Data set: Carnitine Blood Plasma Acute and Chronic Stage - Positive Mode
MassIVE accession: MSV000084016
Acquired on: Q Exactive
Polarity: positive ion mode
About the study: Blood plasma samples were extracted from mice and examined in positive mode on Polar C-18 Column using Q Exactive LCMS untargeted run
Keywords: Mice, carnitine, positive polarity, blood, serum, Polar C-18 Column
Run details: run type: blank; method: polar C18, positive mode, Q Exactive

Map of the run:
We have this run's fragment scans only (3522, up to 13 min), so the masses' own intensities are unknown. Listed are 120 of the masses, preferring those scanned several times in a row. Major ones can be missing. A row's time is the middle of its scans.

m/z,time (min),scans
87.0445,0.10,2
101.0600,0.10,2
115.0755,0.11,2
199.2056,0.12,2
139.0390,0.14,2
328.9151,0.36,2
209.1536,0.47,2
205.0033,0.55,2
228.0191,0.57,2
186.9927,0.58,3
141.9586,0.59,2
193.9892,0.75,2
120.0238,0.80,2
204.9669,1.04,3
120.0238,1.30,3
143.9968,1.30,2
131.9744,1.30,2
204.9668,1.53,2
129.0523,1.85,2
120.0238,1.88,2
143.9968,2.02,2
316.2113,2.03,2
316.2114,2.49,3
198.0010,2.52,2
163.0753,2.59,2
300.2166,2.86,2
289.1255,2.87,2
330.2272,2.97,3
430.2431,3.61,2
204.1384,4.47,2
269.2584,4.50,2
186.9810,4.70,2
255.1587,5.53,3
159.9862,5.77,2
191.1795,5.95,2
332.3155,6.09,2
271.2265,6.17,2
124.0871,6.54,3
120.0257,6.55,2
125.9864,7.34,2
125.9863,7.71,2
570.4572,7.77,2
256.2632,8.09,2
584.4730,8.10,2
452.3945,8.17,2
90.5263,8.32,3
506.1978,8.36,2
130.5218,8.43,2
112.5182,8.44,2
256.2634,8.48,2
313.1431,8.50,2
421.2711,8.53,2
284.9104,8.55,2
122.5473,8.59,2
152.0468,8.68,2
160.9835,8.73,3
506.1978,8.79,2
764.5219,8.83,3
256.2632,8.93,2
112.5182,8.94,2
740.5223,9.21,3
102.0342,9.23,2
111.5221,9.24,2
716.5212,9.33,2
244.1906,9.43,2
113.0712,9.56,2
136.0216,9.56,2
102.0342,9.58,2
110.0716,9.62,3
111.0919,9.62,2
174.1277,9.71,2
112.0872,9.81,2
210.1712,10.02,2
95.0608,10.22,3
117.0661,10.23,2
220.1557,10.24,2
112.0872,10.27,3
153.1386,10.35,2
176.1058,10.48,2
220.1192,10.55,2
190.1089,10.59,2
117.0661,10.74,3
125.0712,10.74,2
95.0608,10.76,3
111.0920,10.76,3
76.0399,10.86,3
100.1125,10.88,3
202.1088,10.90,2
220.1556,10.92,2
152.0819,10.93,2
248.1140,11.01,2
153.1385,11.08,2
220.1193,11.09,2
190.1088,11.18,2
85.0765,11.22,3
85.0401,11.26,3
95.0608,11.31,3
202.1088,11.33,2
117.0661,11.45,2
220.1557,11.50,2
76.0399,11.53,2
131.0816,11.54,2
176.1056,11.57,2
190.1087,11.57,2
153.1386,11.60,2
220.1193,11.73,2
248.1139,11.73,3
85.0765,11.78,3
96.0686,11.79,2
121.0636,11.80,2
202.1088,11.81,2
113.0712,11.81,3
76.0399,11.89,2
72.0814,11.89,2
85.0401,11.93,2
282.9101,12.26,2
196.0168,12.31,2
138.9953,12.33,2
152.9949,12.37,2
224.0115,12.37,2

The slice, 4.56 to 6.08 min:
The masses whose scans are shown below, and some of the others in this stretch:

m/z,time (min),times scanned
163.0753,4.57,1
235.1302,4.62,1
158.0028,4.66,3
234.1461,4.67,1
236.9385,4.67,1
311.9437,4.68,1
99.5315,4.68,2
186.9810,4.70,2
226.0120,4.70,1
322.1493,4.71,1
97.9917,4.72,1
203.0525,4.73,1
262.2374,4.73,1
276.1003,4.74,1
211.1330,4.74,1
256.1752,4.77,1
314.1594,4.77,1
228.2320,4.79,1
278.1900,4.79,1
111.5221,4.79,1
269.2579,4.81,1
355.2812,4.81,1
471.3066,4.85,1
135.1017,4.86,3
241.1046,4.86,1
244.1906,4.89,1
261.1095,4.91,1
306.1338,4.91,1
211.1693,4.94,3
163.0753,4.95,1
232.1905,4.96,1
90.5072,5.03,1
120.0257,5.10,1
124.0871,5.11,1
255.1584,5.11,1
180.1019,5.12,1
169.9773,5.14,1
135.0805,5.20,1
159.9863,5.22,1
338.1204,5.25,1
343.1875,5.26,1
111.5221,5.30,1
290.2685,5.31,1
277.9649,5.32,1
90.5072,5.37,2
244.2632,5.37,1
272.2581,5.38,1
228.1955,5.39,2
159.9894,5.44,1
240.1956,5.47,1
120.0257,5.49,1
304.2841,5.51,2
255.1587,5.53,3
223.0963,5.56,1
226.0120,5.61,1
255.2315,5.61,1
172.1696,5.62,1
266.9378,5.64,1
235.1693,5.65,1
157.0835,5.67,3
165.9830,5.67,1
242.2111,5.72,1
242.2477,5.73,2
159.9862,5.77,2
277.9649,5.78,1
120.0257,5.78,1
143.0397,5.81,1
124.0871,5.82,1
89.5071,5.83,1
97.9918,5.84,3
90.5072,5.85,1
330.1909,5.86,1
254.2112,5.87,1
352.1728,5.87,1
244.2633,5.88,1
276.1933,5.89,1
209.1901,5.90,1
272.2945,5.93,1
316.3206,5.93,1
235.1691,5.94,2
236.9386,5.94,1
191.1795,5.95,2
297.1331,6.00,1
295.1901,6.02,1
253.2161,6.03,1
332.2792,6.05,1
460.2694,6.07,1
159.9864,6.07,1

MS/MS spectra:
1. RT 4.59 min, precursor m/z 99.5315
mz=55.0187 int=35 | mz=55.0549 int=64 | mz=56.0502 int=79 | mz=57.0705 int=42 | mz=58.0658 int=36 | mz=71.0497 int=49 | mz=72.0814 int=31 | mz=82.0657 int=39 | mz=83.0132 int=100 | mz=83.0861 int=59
No formula scored well. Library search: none.

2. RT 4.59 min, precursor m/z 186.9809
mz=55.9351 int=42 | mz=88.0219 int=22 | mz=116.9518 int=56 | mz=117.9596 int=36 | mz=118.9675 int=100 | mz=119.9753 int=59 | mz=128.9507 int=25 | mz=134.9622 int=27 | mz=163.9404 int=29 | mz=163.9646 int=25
Reads as inorganic or metal-containing ion. (p = 0.80)

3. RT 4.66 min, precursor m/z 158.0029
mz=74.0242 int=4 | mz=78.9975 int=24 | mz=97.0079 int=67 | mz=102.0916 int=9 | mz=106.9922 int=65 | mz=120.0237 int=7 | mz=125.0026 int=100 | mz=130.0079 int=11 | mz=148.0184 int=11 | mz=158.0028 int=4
Precursor loses CO to 130.0079. No formula scored well. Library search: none.

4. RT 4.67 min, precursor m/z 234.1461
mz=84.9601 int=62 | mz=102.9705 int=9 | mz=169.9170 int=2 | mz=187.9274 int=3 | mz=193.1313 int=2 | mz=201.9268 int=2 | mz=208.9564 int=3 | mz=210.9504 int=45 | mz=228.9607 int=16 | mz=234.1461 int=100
Ion formula C12H21NNaO2+; adduct and structure open. Another ion of the same compound would help confirm this. Some main peaks are unassigned, so the spectrum may be mixed.

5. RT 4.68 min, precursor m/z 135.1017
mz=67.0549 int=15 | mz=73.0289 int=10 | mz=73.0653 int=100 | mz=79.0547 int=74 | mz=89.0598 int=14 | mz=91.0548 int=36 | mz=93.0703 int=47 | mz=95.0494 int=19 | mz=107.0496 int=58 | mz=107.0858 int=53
Precursor loses C2H6O to 89.0598. [M+H]+ of C6H14O3, probably 2-(2-Ethoxyethoxy)ethanol, CCOCCOCCO.

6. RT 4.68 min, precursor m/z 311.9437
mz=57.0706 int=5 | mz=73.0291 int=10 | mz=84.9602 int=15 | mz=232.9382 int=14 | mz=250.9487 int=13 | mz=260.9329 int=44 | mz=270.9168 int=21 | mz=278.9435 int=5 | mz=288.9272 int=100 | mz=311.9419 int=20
Reads as inorganic or metal-containing ion. (p = 0.80)

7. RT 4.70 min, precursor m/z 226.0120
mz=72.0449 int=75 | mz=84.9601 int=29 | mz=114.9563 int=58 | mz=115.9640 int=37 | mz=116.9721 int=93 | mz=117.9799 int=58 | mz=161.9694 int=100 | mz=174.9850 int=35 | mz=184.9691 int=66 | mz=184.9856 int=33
Reads as inorganic or metal-containing ion. (p = 0.80)

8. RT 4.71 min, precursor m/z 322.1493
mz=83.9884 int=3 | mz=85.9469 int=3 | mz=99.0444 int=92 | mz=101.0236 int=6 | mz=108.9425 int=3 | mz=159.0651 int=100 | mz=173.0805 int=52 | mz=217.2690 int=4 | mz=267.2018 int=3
Low-mass fragments fit 101.0236 C4H5O3+, 99.0444 C5H7O2+. Tentative formulas, best first: C13H24NO8+, score 0.87. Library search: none.

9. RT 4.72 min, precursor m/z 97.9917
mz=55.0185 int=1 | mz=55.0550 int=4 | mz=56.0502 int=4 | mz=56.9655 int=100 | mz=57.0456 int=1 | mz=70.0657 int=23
Reads as inorganic or metal-containing ion. (p = 0.80)

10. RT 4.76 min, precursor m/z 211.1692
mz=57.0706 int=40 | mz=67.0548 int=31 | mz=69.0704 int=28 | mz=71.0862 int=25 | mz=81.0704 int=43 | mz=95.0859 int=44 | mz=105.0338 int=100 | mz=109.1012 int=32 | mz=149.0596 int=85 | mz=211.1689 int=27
Likely formula C13H22O2 ([M+H]+, ion C13H23O2+). (p = 0.82)

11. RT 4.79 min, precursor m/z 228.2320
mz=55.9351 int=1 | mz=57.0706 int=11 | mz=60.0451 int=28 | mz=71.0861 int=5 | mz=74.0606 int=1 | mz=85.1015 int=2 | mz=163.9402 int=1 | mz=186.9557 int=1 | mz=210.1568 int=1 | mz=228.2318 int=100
Ion formula C14H30NO+; adduct and structure open. (p = 1.00)

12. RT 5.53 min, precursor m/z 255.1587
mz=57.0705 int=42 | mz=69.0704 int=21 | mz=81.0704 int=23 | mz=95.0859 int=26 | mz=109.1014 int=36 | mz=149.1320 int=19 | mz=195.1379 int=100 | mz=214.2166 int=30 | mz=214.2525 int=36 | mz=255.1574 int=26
Precursor loses C2H4O2 to 195.1379, C6H10O4 to 109.1014. Tentative composition C14H23O4+. (p = 0.90)

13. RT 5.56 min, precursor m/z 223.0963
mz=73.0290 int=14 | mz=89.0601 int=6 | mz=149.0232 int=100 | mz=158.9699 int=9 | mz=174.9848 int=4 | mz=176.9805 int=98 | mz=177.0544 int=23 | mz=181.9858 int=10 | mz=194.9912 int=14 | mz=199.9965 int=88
Precursor loses C2H6O to 177.0544. [M+H]+ of C12H14O4: Diethyl phthalate, CCOC(=O)c1ccccc1C(=O)OCC. Some main peaks are unassigned, so the spectrum may be mixed.

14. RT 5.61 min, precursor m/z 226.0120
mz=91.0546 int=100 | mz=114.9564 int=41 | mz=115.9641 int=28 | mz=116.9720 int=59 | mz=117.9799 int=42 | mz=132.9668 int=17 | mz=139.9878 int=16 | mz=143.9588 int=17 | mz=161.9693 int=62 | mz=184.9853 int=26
Reads as inorganic or metal-containing ion. This scan alone may not settle the call. (p = 0.78)

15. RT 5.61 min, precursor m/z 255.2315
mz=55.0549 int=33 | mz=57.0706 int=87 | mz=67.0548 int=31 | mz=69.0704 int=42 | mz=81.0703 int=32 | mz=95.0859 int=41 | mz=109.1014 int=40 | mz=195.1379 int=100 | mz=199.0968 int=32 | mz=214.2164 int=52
Ion formula C16H31O2+; adduct and structure open. (p = 1.00) Likely class: Fatty Acyls.

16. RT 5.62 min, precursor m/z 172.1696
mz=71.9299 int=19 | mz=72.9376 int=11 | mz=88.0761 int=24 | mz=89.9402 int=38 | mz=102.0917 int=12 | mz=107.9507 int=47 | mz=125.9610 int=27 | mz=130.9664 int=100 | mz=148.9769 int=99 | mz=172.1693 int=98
Tentative composition C10H22NO+. Some main peaks are unassigned, so the spectrum may be mixed.

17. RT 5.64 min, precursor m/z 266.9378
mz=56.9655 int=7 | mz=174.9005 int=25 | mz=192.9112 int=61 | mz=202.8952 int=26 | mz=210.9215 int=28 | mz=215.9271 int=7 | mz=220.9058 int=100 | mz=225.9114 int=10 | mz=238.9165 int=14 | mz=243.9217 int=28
Reads as inorganic or metal-containing ion. (p = 0.80)

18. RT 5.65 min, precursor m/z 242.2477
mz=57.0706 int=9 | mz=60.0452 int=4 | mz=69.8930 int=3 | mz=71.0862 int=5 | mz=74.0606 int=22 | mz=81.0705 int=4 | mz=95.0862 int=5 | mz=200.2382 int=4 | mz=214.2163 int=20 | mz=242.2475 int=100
Precursor loses C2H4 to 214.2163, C2H2O to 200.2382. Likely formula C15H31NO ([M+H]+, ion C15H32NO+). (p = 0.88)

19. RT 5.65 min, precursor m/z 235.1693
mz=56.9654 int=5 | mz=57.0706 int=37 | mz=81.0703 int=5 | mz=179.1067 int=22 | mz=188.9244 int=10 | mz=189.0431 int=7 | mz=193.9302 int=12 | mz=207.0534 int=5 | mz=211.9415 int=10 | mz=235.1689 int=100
Precursor loses C4H8 to 179.1067. Likely formula C15H22O2 ([M+H]+, ion C15H23O2+). (p = 0.81).
Chance of each structure for C15H22O2 [M+H]+: 3,5-Ditert-butyl-4-hydroxybenzaldehyde, CC(C)(C)c1cc(C=O)cc(C(C)(C)C)c1O, p=21% | 3,5-Di-tert-butylsalicylaldehyde, CC(C)(C)c1cc(C=O)c(O)c(C(C)(C)C)c1, p=13% | 3,5-Di-tert-butylbenzoic acid, CC(C)(C)c1cc(C(=O)O)cc(C(C)(C)C)c1, p=6% | not listed, p=60%

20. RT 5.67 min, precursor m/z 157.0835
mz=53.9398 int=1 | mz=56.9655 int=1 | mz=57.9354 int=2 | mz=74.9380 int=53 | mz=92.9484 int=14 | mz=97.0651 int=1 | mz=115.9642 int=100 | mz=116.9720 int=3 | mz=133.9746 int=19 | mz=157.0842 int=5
Ion formula C6H14NaO3+; adduct and structure open. Another ion of the same compound would help confirm this. Some main peaks are unassigned, so the spectrum may be mixed.

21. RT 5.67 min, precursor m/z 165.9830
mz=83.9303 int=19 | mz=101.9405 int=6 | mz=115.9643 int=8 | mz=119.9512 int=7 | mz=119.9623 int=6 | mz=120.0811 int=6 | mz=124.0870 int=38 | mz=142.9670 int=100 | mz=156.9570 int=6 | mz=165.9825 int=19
Reads as iron adduct ion (FeC5H6N2O+). (p = 0.91)

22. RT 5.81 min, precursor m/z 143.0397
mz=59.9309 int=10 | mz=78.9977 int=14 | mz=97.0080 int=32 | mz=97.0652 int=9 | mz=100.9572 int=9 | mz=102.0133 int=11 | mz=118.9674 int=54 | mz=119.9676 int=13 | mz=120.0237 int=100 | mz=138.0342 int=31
Low-mass fragments fit 97.0652 C6H9O+. No formula scored well. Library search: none.

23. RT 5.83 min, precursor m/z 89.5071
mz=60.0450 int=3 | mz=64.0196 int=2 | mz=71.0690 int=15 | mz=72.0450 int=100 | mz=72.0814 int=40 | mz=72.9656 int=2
No formula scored well. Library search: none.

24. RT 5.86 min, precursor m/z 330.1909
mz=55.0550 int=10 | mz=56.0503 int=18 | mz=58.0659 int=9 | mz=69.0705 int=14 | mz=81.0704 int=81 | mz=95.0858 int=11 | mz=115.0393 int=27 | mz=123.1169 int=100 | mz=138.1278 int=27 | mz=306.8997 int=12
Likely formula C16H27NO6 ([M+H]+, ion C16H28NO6+). (p = 0.96) Likely class: Fatty Acyls.

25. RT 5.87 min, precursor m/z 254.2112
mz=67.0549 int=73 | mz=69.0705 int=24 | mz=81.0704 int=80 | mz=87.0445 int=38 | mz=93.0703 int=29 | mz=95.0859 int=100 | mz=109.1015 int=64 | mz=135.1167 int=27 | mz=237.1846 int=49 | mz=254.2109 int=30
Ion formula C15H28NO2+; adduct and structure open. (p = 1.00)

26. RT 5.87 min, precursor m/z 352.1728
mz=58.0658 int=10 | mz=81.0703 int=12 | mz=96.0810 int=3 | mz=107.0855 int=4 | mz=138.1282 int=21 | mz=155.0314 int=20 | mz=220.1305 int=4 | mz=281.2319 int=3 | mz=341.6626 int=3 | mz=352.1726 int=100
Comes out with scan 24, and the two masses fit one molecule, C16H27NO6, as [M+H]+ there and [M+Na]+ here. So this ion is probably C16H27NNaO6+.

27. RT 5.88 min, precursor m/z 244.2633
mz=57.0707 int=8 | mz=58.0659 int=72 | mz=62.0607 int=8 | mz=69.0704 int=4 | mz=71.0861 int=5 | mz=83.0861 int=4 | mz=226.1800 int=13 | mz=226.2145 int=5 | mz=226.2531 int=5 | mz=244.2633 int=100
Likely formula C15H33NO ([M+H]+, ion C15H34NO+). (p = 0.93)

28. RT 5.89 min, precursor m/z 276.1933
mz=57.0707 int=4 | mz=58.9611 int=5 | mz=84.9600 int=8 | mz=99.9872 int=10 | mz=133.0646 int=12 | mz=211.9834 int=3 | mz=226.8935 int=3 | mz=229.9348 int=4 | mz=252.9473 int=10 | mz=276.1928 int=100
Ion formula C15H27NNaO2+; adduct and structure open. Another ion of the same compound would help confirm this.

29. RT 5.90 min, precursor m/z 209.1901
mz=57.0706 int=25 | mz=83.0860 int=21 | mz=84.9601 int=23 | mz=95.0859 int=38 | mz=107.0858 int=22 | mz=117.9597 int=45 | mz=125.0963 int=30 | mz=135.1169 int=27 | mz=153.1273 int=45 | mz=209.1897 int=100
Precursor loses C4H8 to 153.1273. Ion formula C14H25O+; adduct and structure open. (p = 1.00)

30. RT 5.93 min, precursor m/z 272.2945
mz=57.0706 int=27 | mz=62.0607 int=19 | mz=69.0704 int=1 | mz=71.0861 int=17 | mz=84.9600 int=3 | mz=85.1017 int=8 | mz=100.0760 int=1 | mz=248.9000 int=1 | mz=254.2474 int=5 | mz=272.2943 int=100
Ion formula C17H38NO+; adduct and structure open. (p = 1.00)

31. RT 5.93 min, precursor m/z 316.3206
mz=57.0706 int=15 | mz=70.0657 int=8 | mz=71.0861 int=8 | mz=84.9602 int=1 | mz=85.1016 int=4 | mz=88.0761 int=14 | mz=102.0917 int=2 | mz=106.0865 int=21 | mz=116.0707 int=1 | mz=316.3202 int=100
Ion formula C19H42NO2+; adduct and structure open. (p = 1.00)

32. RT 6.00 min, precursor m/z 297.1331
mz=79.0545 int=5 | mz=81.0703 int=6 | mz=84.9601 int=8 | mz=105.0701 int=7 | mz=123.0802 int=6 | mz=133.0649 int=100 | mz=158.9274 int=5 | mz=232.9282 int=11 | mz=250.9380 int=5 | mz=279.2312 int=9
Likely formula C15H20O6 ([M+H]+, ion C15H21O6+). (p = 0.82)

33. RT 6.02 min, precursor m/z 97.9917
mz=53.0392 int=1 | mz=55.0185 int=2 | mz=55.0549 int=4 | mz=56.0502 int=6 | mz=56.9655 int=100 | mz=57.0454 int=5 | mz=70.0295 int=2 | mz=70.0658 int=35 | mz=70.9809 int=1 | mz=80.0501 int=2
Reads as inorganic or metal-containing ion. This scan alone may not settle the call. (p = 0.78)

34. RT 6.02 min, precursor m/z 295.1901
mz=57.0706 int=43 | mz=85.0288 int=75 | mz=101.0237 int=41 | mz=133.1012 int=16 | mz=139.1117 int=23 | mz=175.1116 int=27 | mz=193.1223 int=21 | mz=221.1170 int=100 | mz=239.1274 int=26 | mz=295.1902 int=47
Likely formula C17H26O4 ([M+H]+, ion C17H27O4+). (p = 0.88)

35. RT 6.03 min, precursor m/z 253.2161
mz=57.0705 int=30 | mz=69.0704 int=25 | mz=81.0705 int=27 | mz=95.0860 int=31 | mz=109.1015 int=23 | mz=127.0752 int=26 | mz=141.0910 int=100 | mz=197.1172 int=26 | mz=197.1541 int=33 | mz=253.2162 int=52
Ion formula C16H29O2+; adduct and structure open. (p = 0.99)

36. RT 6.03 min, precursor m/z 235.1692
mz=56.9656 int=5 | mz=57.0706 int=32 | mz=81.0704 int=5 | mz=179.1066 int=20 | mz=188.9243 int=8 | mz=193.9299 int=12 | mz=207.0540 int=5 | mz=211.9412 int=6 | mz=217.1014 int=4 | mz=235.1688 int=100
Precursor loses C4H8 to 179.1066. Likely formula C15H22O2 ([M+H]+, ion C15H23O2+). (p = 0.81).
Chance of each structure for C15H22O2 [M+H]+: 3,5-Ditert-butyl-4-hydroxybenzaldehyde, CC(C)(C)c1cc(C=O)cc(C(C)(C)C)c1O, p=20% | 3,5-Di-tert-butylsalicylaldehyde, CC(C)(C)c1cc(C=O)c(O)c(C(C)(C)C)c1, p=13% | 3,5-Di-tert-butylbenzoic acid, CC(C)(C)c1cc(C(=O)O)cc(C(C)(C)C)c1, p=6% | not listed, p=61%

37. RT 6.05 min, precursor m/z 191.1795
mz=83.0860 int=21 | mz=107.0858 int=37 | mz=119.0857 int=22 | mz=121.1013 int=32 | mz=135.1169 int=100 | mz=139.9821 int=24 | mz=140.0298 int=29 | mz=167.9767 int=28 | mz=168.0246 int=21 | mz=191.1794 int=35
Ion formula C14H23+; adduct and structure open. (p = 1.00)

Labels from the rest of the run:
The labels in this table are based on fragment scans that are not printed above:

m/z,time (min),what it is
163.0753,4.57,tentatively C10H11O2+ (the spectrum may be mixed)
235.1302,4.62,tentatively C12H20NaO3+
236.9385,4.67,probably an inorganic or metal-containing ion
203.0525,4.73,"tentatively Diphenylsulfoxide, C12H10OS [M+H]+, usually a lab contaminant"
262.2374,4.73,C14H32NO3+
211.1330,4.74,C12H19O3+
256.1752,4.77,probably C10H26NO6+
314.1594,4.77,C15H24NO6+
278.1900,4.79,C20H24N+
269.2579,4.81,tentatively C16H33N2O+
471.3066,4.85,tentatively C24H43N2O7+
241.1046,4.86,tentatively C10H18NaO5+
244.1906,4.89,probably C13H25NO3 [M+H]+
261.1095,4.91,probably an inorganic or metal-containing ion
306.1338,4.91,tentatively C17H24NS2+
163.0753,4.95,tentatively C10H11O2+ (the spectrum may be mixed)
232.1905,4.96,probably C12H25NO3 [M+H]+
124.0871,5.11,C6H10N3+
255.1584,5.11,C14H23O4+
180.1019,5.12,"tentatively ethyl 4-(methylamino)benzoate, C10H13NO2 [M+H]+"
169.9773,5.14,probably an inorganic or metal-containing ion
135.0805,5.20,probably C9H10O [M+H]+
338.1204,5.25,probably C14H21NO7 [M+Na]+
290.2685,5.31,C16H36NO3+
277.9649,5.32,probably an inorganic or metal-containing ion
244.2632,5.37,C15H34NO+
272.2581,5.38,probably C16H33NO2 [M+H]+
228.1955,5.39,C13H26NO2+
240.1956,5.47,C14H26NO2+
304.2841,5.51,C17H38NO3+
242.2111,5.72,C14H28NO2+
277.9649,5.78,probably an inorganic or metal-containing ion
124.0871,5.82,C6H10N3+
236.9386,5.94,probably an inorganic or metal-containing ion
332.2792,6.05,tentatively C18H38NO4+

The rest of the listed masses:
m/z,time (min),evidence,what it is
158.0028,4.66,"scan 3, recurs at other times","no label (perhaps background, or a peak's tail)"
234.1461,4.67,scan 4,probably C12H21NNaO2+ (the spectrum may be mixed)
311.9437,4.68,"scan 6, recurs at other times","probably an inorganic or metal-containing ion (perhaps background, or a peak's tail)"
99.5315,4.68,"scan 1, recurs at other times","no label (perhaps background, or a peak's tail)"
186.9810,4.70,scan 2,probably an inorganic or metal-containing ion
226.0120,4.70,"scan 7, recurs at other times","probably an inorganic or metal-containing ion (perhaps background, or a peak's tail)"
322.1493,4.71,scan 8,no label
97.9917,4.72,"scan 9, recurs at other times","probably an inorganic or metal-containing ion (perhaps background, or a peak's tail)"
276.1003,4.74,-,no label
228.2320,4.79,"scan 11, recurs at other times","C14H30NO+ (perhaps background, or a peak's tail)"
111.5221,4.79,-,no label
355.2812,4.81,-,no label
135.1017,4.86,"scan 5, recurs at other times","likely 2-(2-Ethoxyethoxy)ethanol, C6H14O3 [M+H]+, usually a lab contaminant (perhaps background, or a peak's tail)"
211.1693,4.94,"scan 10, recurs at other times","probably C13H22O2 [M+H]+ (perhaps background, or a peak's tail)"
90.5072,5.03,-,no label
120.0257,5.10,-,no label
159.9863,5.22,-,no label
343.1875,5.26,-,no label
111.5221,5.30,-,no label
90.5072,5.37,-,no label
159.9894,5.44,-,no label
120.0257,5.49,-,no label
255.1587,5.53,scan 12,tentatively C14H23O4+
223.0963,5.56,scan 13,"likely Diethyl phthalate, C12H14O4 [M+H]+ (the spectrum may be mixed), usually a lab contaminant"
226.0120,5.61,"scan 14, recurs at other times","probably an inorganic or metal-containing ion (perhaps background, or a peak's tail)"
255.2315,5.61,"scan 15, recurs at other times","C16H31O2+ (perhaps background, or a peak's tail)"
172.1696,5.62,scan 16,tentatively C10H22NO+ (the spectrum may be mixed)
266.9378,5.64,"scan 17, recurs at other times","probably an inorganic or metal-containing ion (perhaps background, or a peak's tail)"
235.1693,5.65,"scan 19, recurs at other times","probably C15H22O2 [M+H]+ (perhaps background, or a peak's tail)"
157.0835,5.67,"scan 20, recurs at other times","probably C6H14NaO3+ (the spectrum may be mixed) (perhaps background, or a peak's tail)"
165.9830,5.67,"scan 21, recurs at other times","probably an iron adduct ion (perhaps background, or a peak's tail)"
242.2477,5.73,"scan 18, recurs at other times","probably C15H31NO [M+H]+ (perhaps background, or a peak's tail)"
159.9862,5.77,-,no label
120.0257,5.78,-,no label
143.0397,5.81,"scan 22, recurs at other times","no label (perhaps background, or a peak's tail)"
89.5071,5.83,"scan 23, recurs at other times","no label (perhaps background, or a peak's tail)"
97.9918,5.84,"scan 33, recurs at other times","probably an inorganic or metal-containing ion (perhaps background, or a peak's tail)"
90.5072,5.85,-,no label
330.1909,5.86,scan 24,probably C16H27NO6 [M+H]+
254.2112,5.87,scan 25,C15H28NO2+
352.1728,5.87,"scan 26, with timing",probably [M+Na]+ of the molecule that gives 330.1909 (C16H27NO6)
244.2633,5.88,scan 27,probably C15H33NO [M+H]+
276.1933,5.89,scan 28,probably C15H27NNaO2+
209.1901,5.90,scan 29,C14H25O+
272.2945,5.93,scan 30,C17H38NO+
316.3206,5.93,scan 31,C19H42NO2+
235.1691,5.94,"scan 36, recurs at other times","probably C15H22O2 [M+H]+ (perhaps background, or a peak's tail)"
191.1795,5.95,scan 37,C14H23+
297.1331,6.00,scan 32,probably C15H20O6 [M+H]+
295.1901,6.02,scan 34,probably C17H26O4 [M+H]+
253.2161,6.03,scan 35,C16H29O2+
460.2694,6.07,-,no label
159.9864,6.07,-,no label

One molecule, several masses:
- At 5.86 min, 2 masses probably come from one molecule, C16H27NO6: 330.1909 [M+H]+ and 352.1728 [M+Na]+.